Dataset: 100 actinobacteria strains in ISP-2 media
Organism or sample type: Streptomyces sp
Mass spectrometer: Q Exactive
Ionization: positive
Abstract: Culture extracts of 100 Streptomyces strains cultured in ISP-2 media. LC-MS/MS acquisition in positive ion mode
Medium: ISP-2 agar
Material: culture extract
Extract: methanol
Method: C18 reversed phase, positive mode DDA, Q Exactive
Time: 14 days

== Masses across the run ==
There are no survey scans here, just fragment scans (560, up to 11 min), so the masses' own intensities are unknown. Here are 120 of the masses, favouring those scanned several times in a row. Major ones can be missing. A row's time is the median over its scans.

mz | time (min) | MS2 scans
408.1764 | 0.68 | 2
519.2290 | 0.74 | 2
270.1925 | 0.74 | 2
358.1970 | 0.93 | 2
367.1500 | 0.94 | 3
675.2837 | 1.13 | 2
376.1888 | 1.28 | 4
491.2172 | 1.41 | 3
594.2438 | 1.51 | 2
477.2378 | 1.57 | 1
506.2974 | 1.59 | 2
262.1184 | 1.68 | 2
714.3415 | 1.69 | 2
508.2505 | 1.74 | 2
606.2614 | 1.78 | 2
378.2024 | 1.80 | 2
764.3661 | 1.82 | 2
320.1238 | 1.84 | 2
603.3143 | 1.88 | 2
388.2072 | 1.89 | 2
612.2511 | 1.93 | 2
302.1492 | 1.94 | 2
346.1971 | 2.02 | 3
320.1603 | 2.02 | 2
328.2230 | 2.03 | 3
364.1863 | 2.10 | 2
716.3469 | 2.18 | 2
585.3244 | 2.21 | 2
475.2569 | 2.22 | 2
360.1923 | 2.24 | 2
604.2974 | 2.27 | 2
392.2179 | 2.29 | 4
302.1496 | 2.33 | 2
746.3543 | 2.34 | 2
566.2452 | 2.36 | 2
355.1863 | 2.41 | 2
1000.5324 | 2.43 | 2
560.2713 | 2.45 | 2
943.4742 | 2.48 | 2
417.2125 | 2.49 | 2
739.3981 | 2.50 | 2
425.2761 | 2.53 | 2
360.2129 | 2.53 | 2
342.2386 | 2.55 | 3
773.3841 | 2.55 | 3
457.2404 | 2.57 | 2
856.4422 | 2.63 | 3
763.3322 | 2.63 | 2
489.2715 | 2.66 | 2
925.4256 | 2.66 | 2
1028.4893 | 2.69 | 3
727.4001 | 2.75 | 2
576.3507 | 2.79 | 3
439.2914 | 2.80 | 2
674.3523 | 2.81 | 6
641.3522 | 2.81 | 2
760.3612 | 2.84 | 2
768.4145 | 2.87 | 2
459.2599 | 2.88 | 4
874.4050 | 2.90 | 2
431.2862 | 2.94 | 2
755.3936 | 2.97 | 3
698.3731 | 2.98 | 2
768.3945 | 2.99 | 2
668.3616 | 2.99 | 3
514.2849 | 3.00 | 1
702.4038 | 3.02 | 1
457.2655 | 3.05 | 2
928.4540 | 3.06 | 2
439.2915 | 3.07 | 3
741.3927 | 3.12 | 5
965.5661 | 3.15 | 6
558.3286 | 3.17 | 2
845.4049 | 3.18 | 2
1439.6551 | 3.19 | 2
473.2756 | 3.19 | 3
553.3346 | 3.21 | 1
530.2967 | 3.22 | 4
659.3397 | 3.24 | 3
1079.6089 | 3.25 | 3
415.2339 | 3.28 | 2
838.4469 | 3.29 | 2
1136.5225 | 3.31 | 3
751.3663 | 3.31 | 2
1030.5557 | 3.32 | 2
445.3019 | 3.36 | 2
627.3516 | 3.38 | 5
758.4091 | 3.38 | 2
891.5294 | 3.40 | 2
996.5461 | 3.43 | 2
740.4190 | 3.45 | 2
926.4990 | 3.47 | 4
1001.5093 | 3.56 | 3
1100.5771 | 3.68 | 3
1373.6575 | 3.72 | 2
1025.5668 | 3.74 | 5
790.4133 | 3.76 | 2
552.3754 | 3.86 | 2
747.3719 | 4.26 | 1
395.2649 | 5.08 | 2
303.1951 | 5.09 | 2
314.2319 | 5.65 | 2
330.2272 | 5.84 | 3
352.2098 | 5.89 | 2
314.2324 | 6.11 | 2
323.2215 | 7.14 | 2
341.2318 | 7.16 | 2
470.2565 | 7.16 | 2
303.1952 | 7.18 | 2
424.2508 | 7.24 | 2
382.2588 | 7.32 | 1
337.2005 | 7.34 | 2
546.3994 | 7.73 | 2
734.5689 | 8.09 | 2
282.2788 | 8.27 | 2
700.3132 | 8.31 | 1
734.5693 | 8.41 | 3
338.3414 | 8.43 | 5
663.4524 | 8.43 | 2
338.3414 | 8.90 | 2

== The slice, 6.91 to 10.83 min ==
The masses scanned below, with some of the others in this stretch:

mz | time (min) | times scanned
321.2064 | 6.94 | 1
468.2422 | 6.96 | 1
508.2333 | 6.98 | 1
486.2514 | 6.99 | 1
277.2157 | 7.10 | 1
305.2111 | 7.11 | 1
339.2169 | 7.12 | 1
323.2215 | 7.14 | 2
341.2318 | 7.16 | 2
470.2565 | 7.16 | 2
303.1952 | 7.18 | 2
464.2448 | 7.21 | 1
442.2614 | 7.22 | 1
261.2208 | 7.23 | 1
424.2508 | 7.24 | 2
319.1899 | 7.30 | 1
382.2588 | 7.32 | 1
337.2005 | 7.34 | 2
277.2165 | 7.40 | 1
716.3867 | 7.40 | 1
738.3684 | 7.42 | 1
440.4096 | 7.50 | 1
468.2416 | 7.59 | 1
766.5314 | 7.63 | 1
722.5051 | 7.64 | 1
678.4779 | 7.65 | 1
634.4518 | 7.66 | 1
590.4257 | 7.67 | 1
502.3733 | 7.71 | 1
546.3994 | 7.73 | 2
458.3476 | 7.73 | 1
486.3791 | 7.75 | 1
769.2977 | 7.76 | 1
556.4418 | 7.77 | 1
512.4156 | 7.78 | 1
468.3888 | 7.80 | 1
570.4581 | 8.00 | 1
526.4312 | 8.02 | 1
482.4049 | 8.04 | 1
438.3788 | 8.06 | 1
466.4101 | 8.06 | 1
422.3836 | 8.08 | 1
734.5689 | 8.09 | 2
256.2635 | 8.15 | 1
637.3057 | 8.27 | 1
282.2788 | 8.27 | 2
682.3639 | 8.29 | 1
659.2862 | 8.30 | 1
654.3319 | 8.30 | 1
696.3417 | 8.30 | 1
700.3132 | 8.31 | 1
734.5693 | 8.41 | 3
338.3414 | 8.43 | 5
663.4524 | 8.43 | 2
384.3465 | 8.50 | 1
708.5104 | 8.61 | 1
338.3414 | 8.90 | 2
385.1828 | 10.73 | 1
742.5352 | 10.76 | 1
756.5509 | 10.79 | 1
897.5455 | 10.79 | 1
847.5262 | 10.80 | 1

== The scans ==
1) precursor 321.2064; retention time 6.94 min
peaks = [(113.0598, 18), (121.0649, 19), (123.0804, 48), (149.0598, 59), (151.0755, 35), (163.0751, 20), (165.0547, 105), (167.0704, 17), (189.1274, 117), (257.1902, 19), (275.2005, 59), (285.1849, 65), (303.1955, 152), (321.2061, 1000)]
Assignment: Ion C19H29O4+, likely [M+H]+ of C19H28O4; structure open. (p = 0.83).
Peaks: 113.0598 C6H9O2+; 121.0649 C8H9O+; 123.0804 C8H11O+; 149.0598 C9H9O2+; 151.0755 C9H11O2+; 163.0751 C10H11O2+; 165.0547 C9H9O3+; 167.0704 C9H11O3+; 189.1274 C13H17O+; 257.1902 C18H25O+ (CH2O2 + H2O lost); 275.2005 C18H27O2+ (CH2O2 lost); 285.1849 C19H25O2+ (2 H2O lost); 303.1955 C19H27O3+ (H2O lost); 321.2061 C19H29O4+ (precursor)

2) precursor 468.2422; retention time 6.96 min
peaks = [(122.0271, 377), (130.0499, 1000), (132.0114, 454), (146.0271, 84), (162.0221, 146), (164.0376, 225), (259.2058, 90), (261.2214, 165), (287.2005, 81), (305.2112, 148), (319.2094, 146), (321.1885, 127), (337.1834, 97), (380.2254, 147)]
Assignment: Best ion formula, uncertain: C24H38NO6S+. (p = 0.81).
Peaks: 122.0271 C3H8NO2S+; 130.0499 C5H8NO3+; 132.0114 C4H6NO2S+; 146.0271 C5H8NO2S+; 162.0221 C5H8NO3S+; 164.0376 C5H10NO3S+; 259.2058 C18H27O+; 261.2214 C18H29O+; 287.2005 C19H27O2+; 305.2112 C19H29O3+; 319.2094 C20H31OS+; 321.1885 C19H29O2S+; 337.1834 C19H29O3S+; 380.2254 C21H34NO3S+ (C3H4O3 lost)

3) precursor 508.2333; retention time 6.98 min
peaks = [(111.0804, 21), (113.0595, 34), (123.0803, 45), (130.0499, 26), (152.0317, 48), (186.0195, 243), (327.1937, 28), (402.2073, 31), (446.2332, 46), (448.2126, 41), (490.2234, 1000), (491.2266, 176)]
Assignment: Best ion formula, uncertain: C24H39NNaO7S+. Another ion of the same compound would help confirm this. (p = 0.80).
Peaks: 123.0803 C8H11O+; 152.0317 C5H7NNaO3+; 446.2332 C23H37NNaO4S+ (CH2O3 lost); 448.2126 C22H35NNaO5S+ (C2H4O2 lost); 490.2234 C24H37NNaO6S+ (H2O lost)

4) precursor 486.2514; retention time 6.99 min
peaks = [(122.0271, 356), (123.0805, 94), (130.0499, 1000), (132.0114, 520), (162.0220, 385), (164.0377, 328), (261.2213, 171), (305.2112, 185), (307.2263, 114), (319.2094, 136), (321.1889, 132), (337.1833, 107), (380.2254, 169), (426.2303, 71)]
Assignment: Ion C24H40NO7S+, likely [M+H]+ of C24H39NO7S; structure open. (p = 0.71).
Peaks: 122.0271 C3H8NO2S+; 123.0805 C8H11O+; 130.0499 C5H8NO3+; 132.0114 C4H6NO2S+; 162.0220 C5H8NO3S+; 164.0377 C5H10NO3S+; 261.2213 C18H29O+; 305.2112 C19H29O3+; 307.2263 C19H31O3+; 319.2094 C20H31OS+; 321.1889 C19H29O2S+; 337.1833 C19H29O3S+; 380.2254 C21H34NO3S+; 426.2303 C22H36NO5S+ (C2H4O2 lost)

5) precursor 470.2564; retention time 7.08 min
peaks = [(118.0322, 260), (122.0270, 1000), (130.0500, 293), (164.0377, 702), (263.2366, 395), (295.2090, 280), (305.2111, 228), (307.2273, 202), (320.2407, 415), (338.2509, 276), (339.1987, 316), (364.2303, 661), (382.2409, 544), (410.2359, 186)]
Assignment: Best ion formula, uncertain: C24H40NO6S+. (p = 0.81).
Peaks: 118.0322 C4H8NOS+; 122.0270 C3H8NO2S+; 130.0500 C5H8NO3+; 164.0377 C5H10NO3S+; 263.2366 C18H31O+; 295.2090 C18H31OS+; 305.2111 C19H29O3+; 307.2273 C19H31O3+; 320.2407 C20H34NS+; 338.2509 C20H36NOS+; 339.1987 C19H31O3S+; 364.2303 C21H34NO2S+; 382.2409 C21H36NO3S+ (C3H4O3 lost); 410.2359 C22H36NO4S+ (C2H4O2 lost)

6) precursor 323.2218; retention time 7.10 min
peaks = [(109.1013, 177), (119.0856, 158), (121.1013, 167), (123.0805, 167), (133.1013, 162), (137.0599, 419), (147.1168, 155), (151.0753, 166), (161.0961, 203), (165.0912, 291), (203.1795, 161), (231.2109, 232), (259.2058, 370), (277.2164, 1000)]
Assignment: Ion C19H31O4+, likely [M+H]+ of C19H30O4; structure open. (p = 0.83).
Peaks: 109.1013 C8H13+; 119.0856 C9H11+; 121.1013 C9H13+; 123.0805 C8H11O+; 133.1013 C10H13+; 137.0599 C8H9O2+; 147.1168 C11H15+; 151.0753 C9H11O2+; 161.0961 C11H13O+; 165.0912 C10H13O2+; 203.1795 C15H23+; 231.2109 C17H27+ (C2H4O4 lost); 259.2058 C18H27O+ (CH2O2 + H2O lost); 277.2164 C18H29O2+ (CH2O2 lost)

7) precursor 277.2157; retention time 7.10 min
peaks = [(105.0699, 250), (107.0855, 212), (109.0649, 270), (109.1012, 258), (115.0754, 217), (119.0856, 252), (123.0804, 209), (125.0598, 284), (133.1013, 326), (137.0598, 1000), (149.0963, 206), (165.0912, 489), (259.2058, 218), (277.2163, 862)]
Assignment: Composition C18H29O2+; not identified further. (p = 0.99).
Peaks: 105.0699 C8H9+; 107.0855 C8H11+; 109.0649 C7H9O+; 109.1012 C8H13+; 115.0754 C6H11O2+; 119.0856 C9H11+; 123.0804 C8H11O+; 125.0598 C7H9O2+; 133.1013 C10H13+; 137.0598 C8H9O2+; 149.0963 C10H13O+; 165.0912 C10H13O2+; 259.2058 C18H27O+ (H2O lost); 277.2163 C18H29O2+ (precursor)

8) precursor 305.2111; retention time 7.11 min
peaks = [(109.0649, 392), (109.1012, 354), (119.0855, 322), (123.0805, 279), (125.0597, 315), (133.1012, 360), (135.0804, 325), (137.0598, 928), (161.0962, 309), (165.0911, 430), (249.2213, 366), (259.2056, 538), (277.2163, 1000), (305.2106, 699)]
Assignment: Elutes with scan 6, and together they fit one molecule, C19H30O4, as [M+H]+ there and [M+H-H2O]+ here. The ion is then C19H29O3+.
Peaks: 109.0649 C7H9O+; 109.1012 C8H13+; 119.0855 C9H11+; 123.0805 C8H11O+; 125.0597 C7H9O2+; 133.1012 C10H13+; 135.0804 C9H11O+; 137.0598 C8H9O2+; 161.0962 C11H13O+; 165.0911 C10H13O2+; 249.2213 C17H29O+ (C2O2 lost); 259.2056 C18H27O+ (CH2O2 lost); 277.2163 C18H29O2+ (CO lost); 305.2106 C19H29O3+ (precursor)

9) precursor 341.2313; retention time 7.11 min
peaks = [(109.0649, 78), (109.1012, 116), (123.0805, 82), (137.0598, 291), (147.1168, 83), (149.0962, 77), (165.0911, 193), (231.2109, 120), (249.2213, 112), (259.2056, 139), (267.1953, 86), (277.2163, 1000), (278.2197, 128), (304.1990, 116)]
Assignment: Best ion formula, uncertain: C19H33O5+. (p = 0.54).
Peaks: 109.0649 C7H9O+; 109.1012 C8H13+; 123.0805 C8H11O+; 137.0598 C8H9O2+; 147.1168 C11H15+; 149.0962 C10H13O+; 165.0911 C10H13O2+; 231.2109 C17H27+; 249.2213 C17H29O+ (C2H4O4 lost); 259.2056 C18H27O+; 267.1953 C16H27O3+ (C3H6O2 lost); 277.2163 C18H29O2+ (CH2O2 + H2O lost)

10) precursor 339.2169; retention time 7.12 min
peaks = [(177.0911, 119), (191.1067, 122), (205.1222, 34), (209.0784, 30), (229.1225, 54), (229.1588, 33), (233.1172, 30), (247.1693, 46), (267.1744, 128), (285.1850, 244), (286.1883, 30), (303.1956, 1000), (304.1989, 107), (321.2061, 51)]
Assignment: Ion C19H31O5+, likely [M+H]+ of C19H30O5; structure open. (p = 0.97).
Peaks: 177.0911 C11H13O2+; 191.1067 C12H15O2+; 247.1693 C16H23O2+ (C3H8O3 lost); 267.1744 C19H23O+; 285.1850 C19H25O2+ (3 H2O lost); 303.1956 C19H27O3+ (2 H2O lost); 321.2061 C19H29O4+ (H2O lost)

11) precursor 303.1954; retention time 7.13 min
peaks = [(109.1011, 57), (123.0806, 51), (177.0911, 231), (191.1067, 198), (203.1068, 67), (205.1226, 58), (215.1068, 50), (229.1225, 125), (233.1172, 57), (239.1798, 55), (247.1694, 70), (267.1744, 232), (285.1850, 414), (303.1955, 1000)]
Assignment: Appears at about the same time as scan 10, and together they fit one molecule, C19H30O5, as [M+H]+ there and [M+H-2H2O]+ here. That would make the ion C19H27O3+.
Peaks: 109.1011 C8H13+; 123.0806 C8H11O+; 177.0911 C11H13O2+; 191.1067 C12H15O2+; 203.1068 C13H15O2+; 205.1226 C13H17O2+ (C6H10O lost); 215.1068 C14H15O2+ (C5H12O lost); 229.1225 C15H17O2+ (C4H10O lost); 233.1172 C14H17O3+ (C5H10 lost); 239.1798 C18H23+ (CH2O2 + H2O lost); 247.1694 C16H23O2+ (C3H4O lost); 267.1744 C19H23O+ (2 H2O lost); 285.1850 C19H25O2+ (H2O lost); 303.1955 C19H27O3+ (precursor)

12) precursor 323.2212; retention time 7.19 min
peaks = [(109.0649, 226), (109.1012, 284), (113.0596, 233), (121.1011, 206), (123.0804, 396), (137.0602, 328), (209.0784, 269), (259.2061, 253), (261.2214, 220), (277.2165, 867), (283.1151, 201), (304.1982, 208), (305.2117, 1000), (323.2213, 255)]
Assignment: Composition C19H31O4+; not identified further. (p = 0.91).
Peaks: 109.0649 C7H9O+; 109.1012 C8H13+; 113.0596 C6H9O2+; 121.1011 C9H13+; 123.0804 C8H11O+; 137.0602 C8H9O2+; 259.2061 C18H27O+ (CH2O2 + H2O lost); 261.2214 C18H29O+ (CH2O3 lost); 277.2165 C18H29O2+ (CH2O2 lost); 305.2117 C19H29O3+ (H2O lost); 323.2213 C19H31O4+ (precursor)

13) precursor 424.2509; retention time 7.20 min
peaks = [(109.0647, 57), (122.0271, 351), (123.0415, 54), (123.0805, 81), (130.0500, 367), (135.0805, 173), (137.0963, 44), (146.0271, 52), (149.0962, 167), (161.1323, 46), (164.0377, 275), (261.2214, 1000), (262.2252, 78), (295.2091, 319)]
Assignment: Ion C23H38NO4S+, likely [M+H]+ of C23H37NO4S; structure open. (p = 0.96).
Peaks: 109.0647 C7H9O+; 122.0271 C3H8NO2S+; 123.0805 C8H11O+; 130.0500 C5H8NO3+; 135.0805 C9H11O+; 137.0963 C9H13O+; 146.0271 C5H8NO2S+; 149.0962 C10H13O+; 161.1323 C12H17+; 164.0377 C5H10NO3S+; 261.2214 C18H29O+; 295.2091 C18H31OS+

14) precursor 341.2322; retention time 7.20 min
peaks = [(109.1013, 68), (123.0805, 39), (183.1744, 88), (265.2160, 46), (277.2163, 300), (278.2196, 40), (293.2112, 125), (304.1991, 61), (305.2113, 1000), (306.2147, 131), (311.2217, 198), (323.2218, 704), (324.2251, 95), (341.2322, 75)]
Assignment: Composition C19H33O5+; not identified further. (p = 0.98).
Peaks: 109.1013 C8H13+; 183.1744 C12H23O+; 265.2160 C17H29O2+ (C2H4O3 lost); 277.2163 C18H29O2+ (CH2O2 + H2O lost); 293.2112 C18H29O3+ (CH4O2 lost); 305.2113 C19H29O3+ (2 H2O lost); 311.2217 C18H31O4+ (CH2O lost); 323.2218 C19H31O4+ (H2O lost); 341.2322 C19H33O5+ (precursor)

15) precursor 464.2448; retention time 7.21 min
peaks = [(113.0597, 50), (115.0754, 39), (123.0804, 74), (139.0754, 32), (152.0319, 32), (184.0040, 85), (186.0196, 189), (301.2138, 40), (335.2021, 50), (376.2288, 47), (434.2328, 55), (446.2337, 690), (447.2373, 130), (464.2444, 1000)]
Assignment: Best ion formula, uncertain: C23H39NNaO5S+. Another ion of the same compound would help confirm this. (p = 0.70).
Peaks: 113.0597 C6H9O2+; 115.0754 C6H11O2+; 123.0804 C8H11O+; 139.0754 C8H11O2+; 152.0319 C5H7NNaO3+; 184.0040 C5H7NNaO3S+; 301.2138 C18H30NaO2+; 335.2021 C18H32NaO2S+; 434.2328 C22H37NNaO4S+ (CH2O lost); 446.2337 C23H37NNaO4S+ (H2O lost); 464.2444 C23H39NNaO5S+ (precursor)

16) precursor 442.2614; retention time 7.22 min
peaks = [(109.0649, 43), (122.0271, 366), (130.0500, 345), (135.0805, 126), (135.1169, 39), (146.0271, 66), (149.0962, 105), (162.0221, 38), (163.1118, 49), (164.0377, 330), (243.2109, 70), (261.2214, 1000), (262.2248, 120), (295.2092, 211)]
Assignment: Best ion formula, uncertain: C23H40NO5S+. (p = 0.71).
Peaks: 109.0649 C7H9O+; 122.0271 C3H8NO2S+; 130.0500 C5H8NO3+; 135.0805 C9H11O+; 146.0271 C5H8NO2S+; 149.0962 C10H13O+; 163.1118 C11H15O+; 164.0377 C5H10NO3S+; 243.2109 C18H27+; 261.2214 C18H29O+; 295.2092 C18H31OS+

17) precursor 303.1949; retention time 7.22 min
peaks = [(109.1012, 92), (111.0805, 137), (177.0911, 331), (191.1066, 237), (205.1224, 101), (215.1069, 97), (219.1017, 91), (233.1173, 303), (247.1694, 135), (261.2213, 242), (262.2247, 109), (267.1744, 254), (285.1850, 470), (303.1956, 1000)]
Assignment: Appears at about the same time as scan 10, and together they fit one molecule, C19H30O5, as [M+H]+ there and [M+H-2H2O]+ here. The ion is then C19H27O3+.
Peaks: 109.1012 C8H13+; 111.0805 C7H11O+; 177.0911 C11H13O2+; 191.1066 C12H15O2+; 205.1224 C13H17O2+ (C6H10O lost); 215.1069 C14H15O2+ (C5H12O lost); 219.1017 C13H15O3+ (C6H12 lost); 233.1173 C14H17O3+ (C5H10 lost); 247.1694 C16H23O2+ (C3H4O lost); 267.1744 C19H23O+ (2 H2O lost); 285.1850 C19H25O2+ (H2O lost); 303.1956 C19H27O3+ (precursor)

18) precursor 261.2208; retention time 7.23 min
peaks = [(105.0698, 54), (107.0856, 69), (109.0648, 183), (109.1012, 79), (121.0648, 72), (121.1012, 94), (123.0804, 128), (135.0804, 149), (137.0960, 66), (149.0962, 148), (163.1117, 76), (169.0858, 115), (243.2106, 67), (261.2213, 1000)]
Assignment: Composition C18H29O+; not identified further. (p = 0.99).
Peaks: 105.0698 C8H9+; 107.0856 C8H11+; 109.0648 C7H9O+; 109.1012 C8H13+; 121.0648 C8H9O+; 121.1012 C9H13+; 123.0804 C8H11O+; 135.0804 C9H11O+; 137.0960 C9H13O+; 149.0962 C10H13O+; 163.1117 C11H15O+ (C7H14 lost); 243.2106 C18H27+ (H2O lost); 261.2213 C18H29O+ (precursor)
Structure candidates, most likely first: 0.08 CC(=O)C=CC1=C(C)CCC2C(C)(C)CCCC12C as [M+H]+; 0.06 CC(=O)C=CC=C(C)C=CC1C(C)CCCC1(C)C as [M+H]+; 0.03 CC(=O)C=CC1C(C)(O)CCC2C(C)(C)CCCC21C as [M+H-H2O]+; 0.83 none of these

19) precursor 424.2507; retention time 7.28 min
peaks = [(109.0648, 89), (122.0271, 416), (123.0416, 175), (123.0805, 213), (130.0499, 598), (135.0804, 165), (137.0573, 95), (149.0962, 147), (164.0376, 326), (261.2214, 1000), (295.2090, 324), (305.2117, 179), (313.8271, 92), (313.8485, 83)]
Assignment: Ion C23H38NO4S+, likely [M+H]+ of C23H37NO4S; structure open. (p = 0.95).
Peaks: 109.0648 C7H9O+; 122.0271 C3H8NO2S+; 123.0805 C8H11O+; 130.0499 C5H8NO3+; 135.0804 C9H11O+; 149.0962 C10H13O+; 164.0376 C5H10NO3S+; 261.2214 C18H29O+; 295.2090 C18H31OS+; 305.2117 C19H29O3+

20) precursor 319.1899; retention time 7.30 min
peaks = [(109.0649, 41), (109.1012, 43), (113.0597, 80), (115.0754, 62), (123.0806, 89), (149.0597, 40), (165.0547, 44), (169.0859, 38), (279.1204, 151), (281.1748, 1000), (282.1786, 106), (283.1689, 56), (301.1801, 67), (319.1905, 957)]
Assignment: Best ion formula, uncertain: C19H27O4+. (p = 0.80).
Peaks: 109.0649 C7H9O+; 109.1012 C8H13+; 113.0597 C6H9O2+; 115.0754 C6H11O2+; 123.0806 C8H11O+; 149.0597 C9H9O2+; 165.0547 C9H9O3+; 281.1748 C16H25O4+ (C3H2 lost); 283.1689 C19H23O2+ (2 H2O lost); 301.1801 C19H25O3+ (H2O lost); 319.1905 C19H27O4+ (precursor)

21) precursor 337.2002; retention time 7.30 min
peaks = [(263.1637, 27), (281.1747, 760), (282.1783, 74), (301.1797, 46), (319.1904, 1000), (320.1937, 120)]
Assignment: Ion C19H29O5+, likely [M+H]+ of C19H28O5; structure open. This scan alone may not settle the call. (p = 0.83).
Peaks: 281.1747 C16H25O4+ (C3H4O lost); 301.1797 C19H25O3+ (2 H2O lost); 319.1904 C19H27O4+ (H2O lost)
Structure candidates for C19H28O5 [M+H]+, most likely first: 0.18 CCC(=O)C1=C(O)C(O)(C(=O)CCC(C)C)C(CC=C(C)C)C1=O; 0.82 none of these

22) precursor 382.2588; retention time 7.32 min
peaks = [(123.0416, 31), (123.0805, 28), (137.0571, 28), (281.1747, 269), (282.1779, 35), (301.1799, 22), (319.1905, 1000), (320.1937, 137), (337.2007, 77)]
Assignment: Best ion formula, uncertain: C21H36NO5+. (p = 0.55).
Peaks: 281.1747 C16H25O4+; 319.1905 C19H27O4+; 337.2007 C19H29O5+ (C2H7N lost)

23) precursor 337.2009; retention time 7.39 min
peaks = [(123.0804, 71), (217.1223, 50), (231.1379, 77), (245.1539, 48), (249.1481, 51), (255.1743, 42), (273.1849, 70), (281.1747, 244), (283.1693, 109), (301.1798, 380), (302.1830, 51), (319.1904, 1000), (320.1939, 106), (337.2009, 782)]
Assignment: Composition C19H29O5+; not identified further. (p = 0.99).
Peaks: 123.0804 C8H11O+; 217.1223 C14H17O2+; 231.1379 C15H19O2+; 245.1539 C16H21O2+ (C3H8O3 lost); 249.1481 C15H21O3+ (C4H8O2 lost); 255.1743 C18H23O+; 273.1849 C18H25O2+ (CH2O2 + H2O lost); 281.1747 C16H25O4+ (C3H4O lost); 283.1693 C19H23O2+ (3 H2O lost); 301.1798 C19H25O3+ (2 H2O lost); 319.1904 C19H27O4+ (H2O lost); 337.2009 C19H29O5+ (precursor)

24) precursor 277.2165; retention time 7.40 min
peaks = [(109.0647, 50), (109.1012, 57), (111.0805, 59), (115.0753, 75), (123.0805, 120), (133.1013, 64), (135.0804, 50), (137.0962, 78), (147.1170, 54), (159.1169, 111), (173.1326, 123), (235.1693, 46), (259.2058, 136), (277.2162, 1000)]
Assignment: Composition C18H29O2+; not identified further. (p = 1.00).
Peaks: 109.0647 C7H9O+; 109.1012 C8H13+; 111.0805 C7H11O+; 115.0753 C6H11O2+; 123.0805 C8H11O+; 133.1013 C10H13+; 135.0804 C9H11O+; 137.0962 C9H13O+; 147.1170 C11H15+; 159.1169 C12H15+; 173.1326 C13H17+; 235.1693 C15H23O2+ (C3H6 lost); 259.2058 C18H27O+ (H2O lost); 277.2162 C18H29O2+ (precursor)

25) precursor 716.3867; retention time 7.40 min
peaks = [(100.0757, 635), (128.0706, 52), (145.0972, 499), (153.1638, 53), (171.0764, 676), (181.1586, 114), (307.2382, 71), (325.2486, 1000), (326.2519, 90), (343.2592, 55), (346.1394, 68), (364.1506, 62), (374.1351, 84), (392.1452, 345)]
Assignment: Ion C36H54N5O10+, likely [M+H]+ of C36H53N5O10; structure open. (p = 0.98). Class: Carboxylic acids and derivatives.
Peaks: 100.0757 C5H10NO+; 128.0706 C6H10NO2+; 145.0972 C6H13N2O2+; 153.1638 C11H21+; 171.0764 C7H11N2O3+; 181.1586 C12H21O+; 307.2382 C18H31N2O2+; 325.2486 C18H33N2O3+; 343.2592 C18H35N2O4+; 346.1394 C17H20N3O5+; 364.1506 C17H22N3O6+; 374.1351 C18H20N3O6+

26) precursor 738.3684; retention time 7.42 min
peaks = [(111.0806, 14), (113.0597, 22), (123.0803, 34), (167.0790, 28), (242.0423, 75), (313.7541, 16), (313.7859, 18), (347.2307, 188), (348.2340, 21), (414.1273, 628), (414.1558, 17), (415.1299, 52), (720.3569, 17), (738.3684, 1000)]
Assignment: Elutes with scan 25, and together they fit one molecule, C36H53N5O10, as [M+H]+ there and [M+Na]+ here. So this ion is probably C36H53N5NaO10+.
Peaks: 123.0803 C8H11O+; 167.0790 C6H12N2NaO2+; 242.0423 C11H9NNaO4+; 738.3684 C36H53N5NaO10+ (precursor)

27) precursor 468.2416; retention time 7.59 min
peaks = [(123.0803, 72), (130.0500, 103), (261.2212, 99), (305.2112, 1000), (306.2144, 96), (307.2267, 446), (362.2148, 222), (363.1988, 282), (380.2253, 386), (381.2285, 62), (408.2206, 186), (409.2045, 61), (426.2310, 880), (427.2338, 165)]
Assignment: Best ion formula, uncertain: C24H38NO6S+. (p = 0.81).
Peaks: 123.0803 C8H11O+; 130.0500 C5H8NO3+; 261.2212 C18H29O+; 305.2112 C19H29O3+; 307.2267 C19H31O3+; 362.2148 C21H32NO2S+; 363.1988 C21H31O3S+; 380.2253 C21H34NO3S+ (C3H4O3 lost); 408.2206 C22H34NO4S+ (C2H4O2 lost); 409.2045 C22H33O5S+ (C2H5NO lost); 426.2310 C22H36NO5S+ (C2H2O lost)

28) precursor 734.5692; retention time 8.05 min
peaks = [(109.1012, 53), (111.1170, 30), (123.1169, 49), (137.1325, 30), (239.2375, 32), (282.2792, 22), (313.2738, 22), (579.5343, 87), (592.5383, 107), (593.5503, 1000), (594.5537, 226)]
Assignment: phosphatidylethanolamine; PE 35:0; C40H80NO8P; [M+H]+.
Peaks: 109.1012 C8H13+; 123.1169 C9H15+; 579.5343 C37H71O4+; 593.5503 C38H73O4+

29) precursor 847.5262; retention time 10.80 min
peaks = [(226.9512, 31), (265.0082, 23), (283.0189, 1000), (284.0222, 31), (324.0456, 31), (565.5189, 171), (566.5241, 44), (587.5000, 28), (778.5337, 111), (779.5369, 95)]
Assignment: A weak lead: PI 33:0, C42H81O13P, [M+Na]+. (p = 0.61).
Peaks: 283.0189 C6H13NaO9P+

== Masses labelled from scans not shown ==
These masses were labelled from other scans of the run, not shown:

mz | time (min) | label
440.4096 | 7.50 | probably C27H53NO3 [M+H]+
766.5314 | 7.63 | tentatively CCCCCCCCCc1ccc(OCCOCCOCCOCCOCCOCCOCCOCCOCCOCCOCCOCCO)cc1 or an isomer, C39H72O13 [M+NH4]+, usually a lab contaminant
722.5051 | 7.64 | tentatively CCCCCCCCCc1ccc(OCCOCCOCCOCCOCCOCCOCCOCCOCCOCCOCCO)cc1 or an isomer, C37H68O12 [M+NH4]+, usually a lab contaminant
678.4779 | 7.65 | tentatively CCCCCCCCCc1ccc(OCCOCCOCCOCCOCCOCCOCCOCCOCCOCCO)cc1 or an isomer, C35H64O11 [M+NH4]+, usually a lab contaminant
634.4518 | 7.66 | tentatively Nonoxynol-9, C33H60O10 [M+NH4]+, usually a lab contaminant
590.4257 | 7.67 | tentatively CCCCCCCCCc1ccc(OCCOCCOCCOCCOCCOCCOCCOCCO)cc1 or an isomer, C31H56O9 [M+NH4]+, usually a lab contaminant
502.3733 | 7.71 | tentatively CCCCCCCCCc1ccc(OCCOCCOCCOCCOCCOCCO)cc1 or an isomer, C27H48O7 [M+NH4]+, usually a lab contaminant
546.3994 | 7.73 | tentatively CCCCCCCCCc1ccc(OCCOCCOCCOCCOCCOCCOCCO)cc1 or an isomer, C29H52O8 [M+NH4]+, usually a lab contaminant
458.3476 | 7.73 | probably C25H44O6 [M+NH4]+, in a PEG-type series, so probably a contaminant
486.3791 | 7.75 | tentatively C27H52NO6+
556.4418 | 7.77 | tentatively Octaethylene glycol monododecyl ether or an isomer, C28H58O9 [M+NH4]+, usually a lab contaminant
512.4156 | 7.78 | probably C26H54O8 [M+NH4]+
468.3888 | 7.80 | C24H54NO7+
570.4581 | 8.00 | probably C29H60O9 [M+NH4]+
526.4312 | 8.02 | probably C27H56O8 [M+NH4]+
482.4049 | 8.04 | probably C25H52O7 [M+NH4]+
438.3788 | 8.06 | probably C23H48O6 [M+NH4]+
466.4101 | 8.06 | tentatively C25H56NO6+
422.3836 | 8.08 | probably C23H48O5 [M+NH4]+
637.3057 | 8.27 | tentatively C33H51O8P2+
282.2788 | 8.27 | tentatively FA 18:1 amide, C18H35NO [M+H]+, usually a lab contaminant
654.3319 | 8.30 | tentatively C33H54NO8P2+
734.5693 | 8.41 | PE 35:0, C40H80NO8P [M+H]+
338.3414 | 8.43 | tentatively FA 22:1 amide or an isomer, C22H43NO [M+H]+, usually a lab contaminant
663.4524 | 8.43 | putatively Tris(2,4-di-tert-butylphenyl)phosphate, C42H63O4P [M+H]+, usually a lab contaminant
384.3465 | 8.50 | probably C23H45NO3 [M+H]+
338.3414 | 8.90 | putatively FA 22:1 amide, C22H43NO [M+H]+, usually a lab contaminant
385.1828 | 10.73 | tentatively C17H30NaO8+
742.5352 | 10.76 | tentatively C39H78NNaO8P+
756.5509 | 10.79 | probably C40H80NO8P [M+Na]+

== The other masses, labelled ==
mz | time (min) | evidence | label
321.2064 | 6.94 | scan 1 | probably C19H28O4 [M+H]+
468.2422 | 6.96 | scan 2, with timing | probably [M+H-H2O]+ of the molecule that gives 486.2514 (C24H39NO7S)
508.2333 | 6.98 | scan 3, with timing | probably [M+Na]+ of the molecule that gives 486.2514 (C24H39NO7S)
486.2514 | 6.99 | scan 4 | probably C24H39NO7S [M+H]+
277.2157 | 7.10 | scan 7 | C18H29O2+
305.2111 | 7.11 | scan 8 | C19H29O3+
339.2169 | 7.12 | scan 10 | probably C19H30O5 [M+H]+
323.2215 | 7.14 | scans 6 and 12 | probably C19H30O4 [M+H]+
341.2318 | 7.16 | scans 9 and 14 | tentatively C19H33O5+
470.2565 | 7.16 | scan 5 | tentatively C24H40NO6S+
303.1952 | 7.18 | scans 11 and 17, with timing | probably [M+H-2H2O]+ of the molecule that gives 339.2169 (C19H30O5)
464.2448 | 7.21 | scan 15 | tentatively C23H39NNaO5S+
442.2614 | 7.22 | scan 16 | tentatively C23H40NO5S+
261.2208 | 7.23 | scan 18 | C18H29O+
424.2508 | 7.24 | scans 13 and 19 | probably C23H37NO4S [M+H]+
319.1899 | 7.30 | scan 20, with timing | probably [M+H-H2O]+ of the molecule that gives 337.2005 (C19H28O5)
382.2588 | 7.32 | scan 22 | tentatively C21H36NO5+
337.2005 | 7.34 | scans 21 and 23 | probably C19H28O5 [M+H]+
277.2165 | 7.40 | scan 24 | C18H29O2+
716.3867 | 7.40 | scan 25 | probably C36H53N5O10 [M+H]+
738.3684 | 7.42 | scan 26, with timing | probably [M+Na]+ of the molecule that gives 716.3867 (C36H53N5O10)
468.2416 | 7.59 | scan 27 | tentatively C24H38NO6S+
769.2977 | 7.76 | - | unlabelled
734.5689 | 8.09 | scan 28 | PE 35:0, C40H80NO8P [M+H]+
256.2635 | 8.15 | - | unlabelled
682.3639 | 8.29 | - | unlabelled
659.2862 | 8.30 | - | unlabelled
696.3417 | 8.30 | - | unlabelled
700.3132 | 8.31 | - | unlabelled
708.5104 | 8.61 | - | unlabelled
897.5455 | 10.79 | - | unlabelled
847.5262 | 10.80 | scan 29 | tentatively PI 33:0, C42H81O13P [M+Na]+

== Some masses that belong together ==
- At 6.99 min, 3 masses probably come from one molecule, C24H39NO7S: 486.2514 [M+H]+, 508.2333 [M+Na]+ and 468.2422 [M+H-H2O]+.
- At 7.12 min, 2 masses probably come from one molecule, C19H30O5: 339.2169 [M+H]+ and 303.1952 [M+H-2H2O]+.
- At 7.34 min, 2 masses probably come from one molecule, C19H28O5: 337.2005 [M+H]+ and 319.1899 [M+H-H2O]+.
- At 7.40 min, 2 masses probably come from one molecule, C36H53N5O10: 716.3867 [M+H]+ and 738.3684 [M+Na]+.